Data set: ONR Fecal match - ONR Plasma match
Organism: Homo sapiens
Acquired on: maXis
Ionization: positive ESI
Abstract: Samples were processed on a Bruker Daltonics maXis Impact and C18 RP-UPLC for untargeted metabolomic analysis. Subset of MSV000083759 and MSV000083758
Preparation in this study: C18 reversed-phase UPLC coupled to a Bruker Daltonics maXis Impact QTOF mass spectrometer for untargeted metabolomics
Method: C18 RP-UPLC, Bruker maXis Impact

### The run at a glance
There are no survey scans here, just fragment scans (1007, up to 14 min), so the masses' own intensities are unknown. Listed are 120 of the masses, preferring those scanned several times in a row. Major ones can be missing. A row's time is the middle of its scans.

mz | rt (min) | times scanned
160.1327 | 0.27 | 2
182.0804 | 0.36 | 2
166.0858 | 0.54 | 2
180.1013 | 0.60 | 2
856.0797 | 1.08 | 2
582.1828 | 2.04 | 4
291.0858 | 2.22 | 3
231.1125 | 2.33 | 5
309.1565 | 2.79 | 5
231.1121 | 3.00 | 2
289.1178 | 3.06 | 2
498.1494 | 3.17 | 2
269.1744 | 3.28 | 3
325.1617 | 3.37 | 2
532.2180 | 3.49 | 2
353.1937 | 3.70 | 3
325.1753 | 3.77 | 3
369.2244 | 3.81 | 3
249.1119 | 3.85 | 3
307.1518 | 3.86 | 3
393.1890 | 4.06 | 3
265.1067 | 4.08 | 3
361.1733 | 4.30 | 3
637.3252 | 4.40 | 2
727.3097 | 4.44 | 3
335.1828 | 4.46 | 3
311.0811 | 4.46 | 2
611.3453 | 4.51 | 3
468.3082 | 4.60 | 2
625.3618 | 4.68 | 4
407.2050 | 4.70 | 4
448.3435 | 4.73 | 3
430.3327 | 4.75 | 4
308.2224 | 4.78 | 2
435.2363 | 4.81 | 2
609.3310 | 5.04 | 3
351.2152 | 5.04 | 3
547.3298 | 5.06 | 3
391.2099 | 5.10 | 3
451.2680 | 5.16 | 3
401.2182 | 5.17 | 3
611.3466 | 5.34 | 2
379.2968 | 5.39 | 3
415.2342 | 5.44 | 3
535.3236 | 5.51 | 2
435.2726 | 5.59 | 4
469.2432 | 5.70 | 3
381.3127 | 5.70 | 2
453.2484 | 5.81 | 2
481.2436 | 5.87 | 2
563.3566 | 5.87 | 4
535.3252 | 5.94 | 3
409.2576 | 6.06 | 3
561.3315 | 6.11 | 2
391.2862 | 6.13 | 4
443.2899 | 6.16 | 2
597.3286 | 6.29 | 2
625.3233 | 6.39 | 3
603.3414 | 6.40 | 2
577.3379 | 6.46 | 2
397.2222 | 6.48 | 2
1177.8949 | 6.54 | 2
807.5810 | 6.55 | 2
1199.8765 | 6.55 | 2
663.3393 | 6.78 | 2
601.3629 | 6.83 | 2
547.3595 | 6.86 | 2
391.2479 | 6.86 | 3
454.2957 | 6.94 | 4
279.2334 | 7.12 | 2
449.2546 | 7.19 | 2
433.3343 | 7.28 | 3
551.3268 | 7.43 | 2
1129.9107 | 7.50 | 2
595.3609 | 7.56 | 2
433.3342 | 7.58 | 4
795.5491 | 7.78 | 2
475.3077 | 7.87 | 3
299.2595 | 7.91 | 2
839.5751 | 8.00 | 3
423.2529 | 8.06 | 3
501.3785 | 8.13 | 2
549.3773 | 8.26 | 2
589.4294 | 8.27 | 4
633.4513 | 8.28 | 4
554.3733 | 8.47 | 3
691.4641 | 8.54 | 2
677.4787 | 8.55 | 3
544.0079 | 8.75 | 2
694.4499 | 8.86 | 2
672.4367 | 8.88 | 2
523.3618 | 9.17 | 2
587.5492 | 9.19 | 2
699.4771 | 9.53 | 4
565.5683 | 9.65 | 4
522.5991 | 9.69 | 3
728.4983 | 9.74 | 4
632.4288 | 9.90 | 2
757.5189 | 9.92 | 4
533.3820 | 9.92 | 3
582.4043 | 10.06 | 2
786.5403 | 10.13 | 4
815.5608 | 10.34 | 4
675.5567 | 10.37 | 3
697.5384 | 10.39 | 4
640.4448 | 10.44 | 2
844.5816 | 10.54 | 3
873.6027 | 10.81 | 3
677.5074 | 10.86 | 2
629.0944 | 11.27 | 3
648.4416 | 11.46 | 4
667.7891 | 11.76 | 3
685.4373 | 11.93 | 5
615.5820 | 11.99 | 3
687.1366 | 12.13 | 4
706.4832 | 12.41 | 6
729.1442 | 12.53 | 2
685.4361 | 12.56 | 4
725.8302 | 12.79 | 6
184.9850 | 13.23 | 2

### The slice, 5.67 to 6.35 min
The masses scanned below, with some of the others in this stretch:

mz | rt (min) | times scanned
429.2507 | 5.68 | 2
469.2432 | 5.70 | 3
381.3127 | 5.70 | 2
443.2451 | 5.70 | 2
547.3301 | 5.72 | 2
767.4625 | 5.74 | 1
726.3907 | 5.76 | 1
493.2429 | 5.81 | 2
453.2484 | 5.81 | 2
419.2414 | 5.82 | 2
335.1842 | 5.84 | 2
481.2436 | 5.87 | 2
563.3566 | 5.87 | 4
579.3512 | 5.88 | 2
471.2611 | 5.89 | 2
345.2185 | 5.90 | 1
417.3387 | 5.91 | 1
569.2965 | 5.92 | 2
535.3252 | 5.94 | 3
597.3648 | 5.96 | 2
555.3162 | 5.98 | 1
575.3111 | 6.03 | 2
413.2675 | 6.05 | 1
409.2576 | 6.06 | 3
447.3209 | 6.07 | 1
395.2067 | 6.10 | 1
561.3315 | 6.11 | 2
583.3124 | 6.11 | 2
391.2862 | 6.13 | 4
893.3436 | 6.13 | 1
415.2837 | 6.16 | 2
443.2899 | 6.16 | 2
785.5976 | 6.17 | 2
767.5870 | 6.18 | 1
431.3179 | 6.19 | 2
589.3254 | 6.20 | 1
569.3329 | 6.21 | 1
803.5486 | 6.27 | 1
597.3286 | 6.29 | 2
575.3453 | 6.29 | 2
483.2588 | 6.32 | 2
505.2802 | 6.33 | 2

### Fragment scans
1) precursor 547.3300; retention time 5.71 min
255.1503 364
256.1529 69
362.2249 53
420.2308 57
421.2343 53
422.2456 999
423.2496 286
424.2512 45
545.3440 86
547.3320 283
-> Ion C32H43N4O4+, likely [M+H]+ of C32H42N4O4; structure open. Estimated probability 0.80. Likely class: Tetrapyrroles and derivatives.
Assigned peaks:
- 547.3320 C32H43N4O4+ (precursor)
- 421.2343 C27H33O4+
- 362.2249 C23H28N3O+
- 255.1503 C16H19N2O+

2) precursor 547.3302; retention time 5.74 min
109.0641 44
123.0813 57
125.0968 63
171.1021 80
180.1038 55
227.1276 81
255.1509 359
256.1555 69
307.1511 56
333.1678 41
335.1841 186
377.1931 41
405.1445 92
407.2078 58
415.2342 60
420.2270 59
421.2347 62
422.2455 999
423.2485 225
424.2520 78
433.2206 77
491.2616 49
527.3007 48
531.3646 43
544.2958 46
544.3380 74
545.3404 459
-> Ion C32H43N4O4+, likely [M+H]+ of C32H42N4O4; structure open. Estimated probability 0.75. Likely class: Tetrapyrroles and derivatives. This scan alone may not settle the call.
Assigned peaks:
- 491.2616 C28H35N4O4+ (C4H8 lost)
- 433.2206 C25H29N4O3+
- 421.2347 C27H33O4+
- 420.2270 C25H30N3O3+
- 415.2342 C22H31N4O4+
- 407.2078 C23H27N4O3+
- 255.1509 C16H19N2O+
- 180.1038 C10H14NO2+
- 171.1021 C9H15O3+
- 125.0968 C8H13O+
- 123.0813 C8H11O+
- 109.0641 C7H9O+

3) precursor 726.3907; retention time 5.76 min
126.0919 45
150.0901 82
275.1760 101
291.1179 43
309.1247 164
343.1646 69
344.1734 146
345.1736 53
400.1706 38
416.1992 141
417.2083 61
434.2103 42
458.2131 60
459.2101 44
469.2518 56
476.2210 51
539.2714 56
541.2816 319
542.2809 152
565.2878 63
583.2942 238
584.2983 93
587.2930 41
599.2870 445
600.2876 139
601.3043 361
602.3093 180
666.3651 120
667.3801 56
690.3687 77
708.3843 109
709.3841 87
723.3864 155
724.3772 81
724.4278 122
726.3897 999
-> Tentative formulas, best first: C33H60NO16+ 0.18. Precursor loses H2O to 708.3843, 2 H2O to 690.3687, C2H4O2 to 666.3651.

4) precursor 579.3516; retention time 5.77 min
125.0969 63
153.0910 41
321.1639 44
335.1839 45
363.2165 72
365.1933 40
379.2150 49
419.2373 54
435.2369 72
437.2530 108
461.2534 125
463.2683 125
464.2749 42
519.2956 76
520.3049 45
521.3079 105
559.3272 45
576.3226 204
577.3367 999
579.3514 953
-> Tentative formulas, best first: C27H51N2O11+ 0.18.

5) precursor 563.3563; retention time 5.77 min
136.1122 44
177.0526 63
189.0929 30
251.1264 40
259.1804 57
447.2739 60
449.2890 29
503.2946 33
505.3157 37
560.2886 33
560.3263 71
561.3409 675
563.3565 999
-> Tentative formulas, best first: C27H51N2O10+ 0.25.

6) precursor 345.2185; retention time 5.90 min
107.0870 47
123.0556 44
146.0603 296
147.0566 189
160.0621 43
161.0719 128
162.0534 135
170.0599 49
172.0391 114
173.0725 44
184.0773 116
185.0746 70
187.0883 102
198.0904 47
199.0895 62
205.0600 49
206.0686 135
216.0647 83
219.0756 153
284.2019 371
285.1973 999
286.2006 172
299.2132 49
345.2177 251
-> Ion C20H29N2O3+, likely [M+H]+ of C20H28N2O3; structure open. Estimated probability 0.84.
Assigned peaks:
- 345.2177 C20H29N2O3+ (precursor)
- 299.2132 C19H27N2O+ (CH2O2 lost)
- 285.1973 C18H25N2O+ (C2H4O2 lost)
- 284.2019 C19H26NO+ (CH3NO2 lost)
- 219.0756 C11H11N2O3+
- 216.0647 C12H10NO3+
- 205.0600 C10H9N2O3+
- 199.0895 C12H11N2O+
- 198.0904 C13H12NO+
- 187.0883 C11H11N2O+
- 184.0773 C12H10NO+
- 173.0725 C10H9N2O+
- 172.0391 C10H6NO2+
- 170.0599 C11H8NO+
- 161.0719 C9H9N2O+
- 147.0566 C8H7N2O+
- 146.0603 C9H8NO+
- 123.0556 C6H7N2O+
- 107.0870 C8H11+

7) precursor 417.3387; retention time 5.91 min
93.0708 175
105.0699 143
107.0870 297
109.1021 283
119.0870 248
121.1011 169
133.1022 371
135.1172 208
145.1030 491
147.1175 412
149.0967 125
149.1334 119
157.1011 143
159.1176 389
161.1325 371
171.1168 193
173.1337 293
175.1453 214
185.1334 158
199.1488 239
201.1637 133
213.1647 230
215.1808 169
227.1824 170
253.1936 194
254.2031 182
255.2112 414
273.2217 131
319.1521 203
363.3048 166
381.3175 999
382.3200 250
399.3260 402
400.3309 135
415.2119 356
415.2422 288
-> Ion C27H45O3+, likely [M+H-2H2O]+ of C27H48O5; structure open. Estimated probability 0.86. Likely class: Steroids and steroid derivatives.
Ranked candidates for C27H48O5 [M+H-2H2O]+:
- CC(CO)CC(O)CC(C)C1CCC2C3C(O)CC4CC(O)CCC4(C)C3CC(O)C12C, p=6%
- Latimerol, CC(CCCC(CO)CO)C1CCC2C3C(O)CC4CC(O)CCC4(C)C3CC(O)C12C, p=5%
- 5beta-Bufol, CC(CCCC(C)(O)CO)C1CCC2C3C(O)CC4CC(O)CCC4(C)C3CC(O)C12C, p=4%
- none of these, p=85%
Assigned peaks:
- 399.3260 C27H43O2+ (H2O lost)
- 381.3175 C27H41O+ (2 H2O lost)
- 363.3048 C27H39+ (3 H2O lost)
- 273.2217 C19H29O+
- 255.2112 C19H27+
- 227.1824 C17H23+
- 215.1808 C16H23+
- 213.1647 C16H21+
- 201.1637 C15H21+
- 199.1488 C15H19+
- 185.1334 C14H17+
- 173.1337 C13H17+
- 171.1168 C13H15+
- 161.1325 C12H17+
- 159.1176 C12H15+
- 157.1011 C12H13+
- 149.1334 C11H17+
- 149.0967 C10H13O+
- 147.1175 C11H15+
- 145.1030 C11H13+
- 135.1172 C10H15+
- 133.1022 C10H13+
- 121.1011 C9H13+
- 119.0870 C9H11+
- 109.1021 C8H13+
- 107.0870 C8H11+
- 105.0699 C8H9+
- 93.0708 C7H9+

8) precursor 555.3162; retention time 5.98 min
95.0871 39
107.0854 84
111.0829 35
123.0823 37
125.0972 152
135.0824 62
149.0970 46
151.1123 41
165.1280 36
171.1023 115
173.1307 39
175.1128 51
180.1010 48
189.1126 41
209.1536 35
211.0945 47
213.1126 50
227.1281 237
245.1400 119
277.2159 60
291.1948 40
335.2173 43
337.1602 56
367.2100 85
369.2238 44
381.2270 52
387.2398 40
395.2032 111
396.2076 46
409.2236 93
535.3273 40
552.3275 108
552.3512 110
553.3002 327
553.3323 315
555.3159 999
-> Small ions: 95.0871 C7H11+.

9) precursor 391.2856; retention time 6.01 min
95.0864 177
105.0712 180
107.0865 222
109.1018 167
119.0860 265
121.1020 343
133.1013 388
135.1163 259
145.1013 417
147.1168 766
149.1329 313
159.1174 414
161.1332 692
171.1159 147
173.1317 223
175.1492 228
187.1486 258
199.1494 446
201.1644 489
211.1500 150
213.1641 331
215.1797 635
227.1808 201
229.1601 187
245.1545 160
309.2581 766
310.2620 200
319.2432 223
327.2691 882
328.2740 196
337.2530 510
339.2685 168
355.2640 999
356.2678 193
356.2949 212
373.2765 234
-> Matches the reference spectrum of 12-Ketolithocholic acid. Formula C24H38O4, ion [M+H]+, structure CC(CCC(=O)O)C1CCC2C3CCC4CC(O)CCC4(C)C3CC(=O)C12C. Class: Steroids and steroid derivatives.
Assigned peaks:
- 373.2765 C24H37O3+ (H2O lost)
- 355.2640 C24H35O2+ (2 H2O lost)
- 337.2530 C24H33O+ (3 H2O lost)
- 327.2691 C23H35O+ (CH2O2 + H2O lost)
- 319.2432 C24H31+
- 309.2581 C23H33+
- 245.1545 C16H21O2+
- 229.1601 C16H21O+
- 227.1808 C17H23+
- 215.1797 C16H23+
- 213.1641 C16H21+
- 211.1500 C16H19+
- 201.1644 C15H21+
- 199.1494 C15H19+
- 187.1486 C14H19+
- 175.1492 C13H19+
- 173.1317 C13H17+
- 171.1159 C13H15+
- 161.1332 C12H17+
- 159.1174 C12H15+
- 149.1329 C11H17+
- 147.1168 C11H15+
- 145.1013 C11H13+
- 135.1163 C10H15+
- 133.1013 C10H13+
- 121.1020 C9H13+
- 119.0860 C9H11+
- 109.1018 C8H13+
- 107.0865 C8H11+
- 105.0712 C8H9+
- 95.0864 C7H11+

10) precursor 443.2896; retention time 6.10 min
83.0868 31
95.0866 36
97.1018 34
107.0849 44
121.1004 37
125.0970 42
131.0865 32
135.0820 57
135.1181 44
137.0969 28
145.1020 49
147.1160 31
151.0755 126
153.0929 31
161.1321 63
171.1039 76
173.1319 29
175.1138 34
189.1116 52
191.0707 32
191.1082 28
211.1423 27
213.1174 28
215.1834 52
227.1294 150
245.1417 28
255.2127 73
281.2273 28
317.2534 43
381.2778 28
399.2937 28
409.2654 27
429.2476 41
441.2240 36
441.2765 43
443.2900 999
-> Small ions: 135.1181 C10H15+, 97.1018 C7H13+, 95.0866 C7H11+, 83.0868 C6H11+.

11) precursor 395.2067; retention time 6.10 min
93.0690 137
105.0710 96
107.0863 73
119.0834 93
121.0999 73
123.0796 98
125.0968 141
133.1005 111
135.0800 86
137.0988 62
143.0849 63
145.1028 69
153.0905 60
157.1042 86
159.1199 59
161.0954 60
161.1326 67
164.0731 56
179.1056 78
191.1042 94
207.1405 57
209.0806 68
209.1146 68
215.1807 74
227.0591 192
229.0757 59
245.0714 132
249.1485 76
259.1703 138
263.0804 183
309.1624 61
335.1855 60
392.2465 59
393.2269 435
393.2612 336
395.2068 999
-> Precursor loses C2H4O2 to 335.1855, C6H10O4 to 249.1485.

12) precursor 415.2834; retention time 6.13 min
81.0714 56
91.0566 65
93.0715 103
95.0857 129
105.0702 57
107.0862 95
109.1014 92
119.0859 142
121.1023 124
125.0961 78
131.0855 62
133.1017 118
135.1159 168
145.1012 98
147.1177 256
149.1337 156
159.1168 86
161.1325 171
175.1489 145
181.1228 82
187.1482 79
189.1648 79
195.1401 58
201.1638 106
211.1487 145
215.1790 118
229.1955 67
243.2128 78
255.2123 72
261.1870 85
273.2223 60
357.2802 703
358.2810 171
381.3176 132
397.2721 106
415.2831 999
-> Level 3: C24H40O4 | [M+Na]+ | ChenoDeoxyCholic acid or isomer | CC(CCC(=O)O)C1CCC2C3C(O)CC4CC(O)CCC4(C)C3CCC12C Could also be CC(CCC(=O)O)C1CCC2C3CCC4C(O)C(O)CCC4(C)C3CCC12C. Class: Lipids and lipid-like molecules > Steroids and steroid derivatives.
Assigned peaks:
- 415.2831 C24H40NaO4+ (precursor)
- 397.2721 C24H38NaO3+ (H2O lost)
- 261.1870 C17H25O2+
- 243.2128 C18H27+
- 195.1401 C12H19O2+
- 189.1648 C14H21+
- 181.1228 C11H17O2+
- 175.1489 C13H19+
- 149.1337 C11H17+
- 147.1177 C11H15+
- 145.1012 C11H13+
- 133.1017 C10H13+
- 121.1023 C9H13+
- 119.0859 C9H11+
- 109.1014 C8H13+
- 107.0862 C8H11+
- 105.0702 C8H9+
- 95.0857 C7H11+

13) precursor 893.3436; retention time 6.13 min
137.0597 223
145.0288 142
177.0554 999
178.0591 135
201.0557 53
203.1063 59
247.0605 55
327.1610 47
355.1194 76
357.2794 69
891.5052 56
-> Ion C50H53O15+, likely [M+H]+ of C50H52O15; structure open. Estimated probability 0.78.
Assigned peaks:
- 357.2794 C24H37O2+
- 355.1194 C20H19O6+
- 327.1610 C20H23O4+
- 247.0605 C13H11O5+
- 203.1063 C13H15O2+
- 201.0557 C12H9O3+
- 177.0554 C10H9O3+
- 145.0288 C9H5O2+
- 137.0597 C8H9O2+

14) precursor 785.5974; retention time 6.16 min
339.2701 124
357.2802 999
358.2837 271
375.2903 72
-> Appears at about the same time as scan 12, and together they fit one molecule, C24H40O4, as [M+Na]+ there and [2M+H]+ here. So this ion is probably C48H81O8+.
Assigned peaks:
- 375.2903 C24H39O3+
- 357.2802 C24H37O2+
- 339.2701 C24H35O+

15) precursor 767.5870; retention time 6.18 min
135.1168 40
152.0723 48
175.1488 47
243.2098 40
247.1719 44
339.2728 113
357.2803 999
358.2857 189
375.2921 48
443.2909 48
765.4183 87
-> Ion C48H79O7+, likely [M+H]+ of C48H78O7; structure open. Estimated probability 0.88. Likely class: Steroids and steroid derivatives.
Ranked candidates for C48H78O7 [M+H]+:
- CC(CCC(=O)OC1CCC2(C)C(C1)CC(O)C1C2CCC2(C)C(C(C)CCC(=O)O)CCC12)C1CCC2C3C(O)CC4CC(O)CCC4(C)C3CCC12C, p=12%
- CC(CCC(=O)OC1CCC2(C)C(CCC3C2CC(O)C2(C)C(C(C)CCC(=O)O)CCC32)C1)C1CCC2C3CCC4CC(O)CCC4(C)C3CC(O)C12C, p=8%
- CC(CCC(=O)O)C1CCC2C3C(O)CC4CC(OC(=O)CCC(C)C5CCC6C7CCC8CC(O)CCC8(C)C7CC(O)C56C)CCC4(C)C3CCC12C, p=3%
- CC(CCC(=O)OC1CCC2(C)C(C1)CC(O)C1C2CCC2(C)C(C(C)CCC(=O)O)CCC12)C1CCC2C3CC(O)C4CC(O)CCC4(C)C3CCC12C, p=3%
- CC(CCC(=O)OC1CC2CC(O)CCC2(C)C2CCC3(C)C(C(C)CCC(=O)O)CCC3C12)C1CCC2C3C(O)CC4CC(O)CCC4(C)C3CCC12C, p=3%
- none of these, p=71%
Assigned peaks:
- 375.2921 C24H39O3+
- 357.2803 C24H37O2+
- 339.2728 C24H35O+
- 247.1719 C16H23O2+
- 243.2098 C18H27+
- 175.1488 C13H19+
- 135.1168 C10H15+

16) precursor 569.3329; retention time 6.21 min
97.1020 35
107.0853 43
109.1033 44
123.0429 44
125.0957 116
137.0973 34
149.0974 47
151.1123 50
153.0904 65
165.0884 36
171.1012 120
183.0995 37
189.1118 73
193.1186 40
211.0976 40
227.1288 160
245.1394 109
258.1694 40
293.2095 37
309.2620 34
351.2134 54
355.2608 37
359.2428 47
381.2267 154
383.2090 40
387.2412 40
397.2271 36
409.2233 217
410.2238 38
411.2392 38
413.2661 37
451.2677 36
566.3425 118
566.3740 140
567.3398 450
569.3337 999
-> Ion C28H50NaO10+, likely [M+Na]+ of C28H50O10; structure open. Estimated probability 0.73.
Assigned peaks:
- 569.3337 C28H50NaO10+ (precursor)
- 413.2661 C26H37O4+
- 409.2233 C20H34NaO7+
- 397.2271 C21H33O7+
- 355.2608 C22H36NaO2+
- 351.2134 C18H32NaO5+
- 309.2620 C23H33+
- 211.0976 C11H15O4+
- 193.1186 C10H18NaO2+
- 189.1118 C9H17O4+
- 183.0995 C8H16NaO3+
- 165.0884 C8H14NaO2+
- 151.1123 C10H15O+
- 149.0974 C10H13O+
- 137.0973 C9H13O+
- 109.1033 C8H13+
- 97.1020 C7H13+

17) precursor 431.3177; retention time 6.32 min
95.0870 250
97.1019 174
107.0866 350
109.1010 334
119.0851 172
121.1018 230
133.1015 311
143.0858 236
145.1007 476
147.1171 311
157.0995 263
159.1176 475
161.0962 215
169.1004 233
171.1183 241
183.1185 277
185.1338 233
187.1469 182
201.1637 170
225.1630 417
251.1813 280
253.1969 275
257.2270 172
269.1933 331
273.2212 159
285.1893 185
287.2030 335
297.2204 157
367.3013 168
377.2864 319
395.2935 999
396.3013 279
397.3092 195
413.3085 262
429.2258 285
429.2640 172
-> Precursor ion composition C27H43O4+; no structure assigned.
Assigned peaks:
- 413.3085 C27H41O3+ (H2O lost)
- 395.2935 C27H39O2+ (2 H2O lost)
- 377.2864 C27H37O+ (3 H2O lost)
- 367.3013 C26H39O+ (CH2O2 + H2O lost)
- 297.2204 C21H29O+
- 287.2030 C19H27O2+
- 273.2212 C19H29O+
- 269.1933 C19H25O+
- 257.2270 C19H29+
- 253.1969 C19H25+
- 225.1630 C17H21+
- 201.1637 C15H21+
- 187.1469 C14H19+
- 185.1338 C14H17+
- 183.1185 C14H15+
- 171.1183 C13H15+
- 169.1004 C13H13+
- 161.0962 C11H13O+
- 159.1176 C12H15+
- 147.1171 C11H15+
- 145.1007 C11H13+
- 143.0858 C11H11+
- 133.1015 C10H13+
- 121.1018 C9H13+
- 119.0851 C9H11+
- 109.1010 C8H13+
- 107.0866 C8H11+
- 97.1019 C7H13+
- 95.0870 C7H11+

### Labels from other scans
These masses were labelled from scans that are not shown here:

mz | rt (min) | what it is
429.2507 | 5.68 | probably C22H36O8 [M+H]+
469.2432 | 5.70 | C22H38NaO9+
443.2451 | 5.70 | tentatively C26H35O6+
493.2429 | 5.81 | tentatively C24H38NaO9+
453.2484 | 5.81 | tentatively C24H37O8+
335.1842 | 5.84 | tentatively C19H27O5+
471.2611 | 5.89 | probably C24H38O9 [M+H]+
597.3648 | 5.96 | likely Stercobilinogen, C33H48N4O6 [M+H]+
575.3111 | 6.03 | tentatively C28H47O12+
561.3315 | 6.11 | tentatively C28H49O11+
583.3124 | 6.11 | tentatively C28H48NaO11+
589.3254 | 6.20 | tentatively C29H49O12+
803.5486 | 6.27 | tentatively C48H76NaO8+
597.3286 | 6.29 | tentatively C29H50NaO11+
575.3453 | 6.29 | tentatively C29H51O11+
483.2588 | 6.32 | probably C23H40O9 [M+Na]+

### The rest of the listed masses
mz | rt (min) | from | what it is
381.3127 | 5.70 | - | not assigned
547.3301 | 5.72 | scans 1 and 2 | probably C32H42N4O4 [M+H]+
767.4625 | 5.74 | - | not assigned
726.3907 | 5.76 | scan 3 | not assigned
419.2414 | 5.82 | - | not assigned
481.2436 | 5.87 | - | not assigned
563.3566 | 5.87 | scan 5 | not assigned
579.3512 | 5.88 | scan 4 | not assigned
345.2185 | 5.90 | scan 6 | probably C20H28N2O3 [M+H]+
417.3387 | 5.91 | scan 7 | probably C27H48O5 [M+H-2H2O]+
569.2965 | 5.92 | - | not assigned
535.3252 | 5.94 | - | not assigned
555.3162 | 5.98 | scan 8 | not assigned
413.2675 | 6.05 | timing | probably [M+Na]+ of the molecule that gives 391.2862 (putatively 12-Ketolithocholic acid)
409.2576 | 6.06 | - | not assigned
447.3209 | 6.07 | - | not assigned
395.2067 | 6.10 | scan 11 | not assigned
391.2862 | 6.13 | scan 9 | putatively 12-Ketolithocholic acid, C24H38O4 [M+H]+
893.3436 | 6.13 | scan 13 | probably C50H52O15 [M+H]+
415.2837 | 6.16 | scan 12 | tentatively ChenoDeoxyCholic acid or an isomer, C24H40O4 [M+Na]+
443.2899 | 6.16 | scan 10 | not assigned
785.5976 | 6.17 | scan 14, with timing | probably [2M+H]+ of the molecule that gives 415.2837 (tentatively ChenoDeoxyCholic acid or an isomer)
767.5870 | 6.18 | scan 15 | probably C48H78O7 [M+H]+
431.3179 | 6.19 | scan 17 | C27H43O4+
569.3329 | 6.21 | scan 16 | probably C28H50O10 [M+Na]+
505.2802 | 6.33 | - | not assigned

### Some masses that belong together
- At 6.13 min, 2 masses probably come from one molecule, putatively 12-Ketolithocholic acid (C24H38O4): 391.2862 [M+H]+ and 413.2675 [M+Na]+.
- At 6.16 min, 2 masses probably come from one molecule, tentatively ChenoDeoxyCholic acid or an isomer (C24H40O4): 415.2837 [M+Na]+ and 785.5976 [2M+H]+.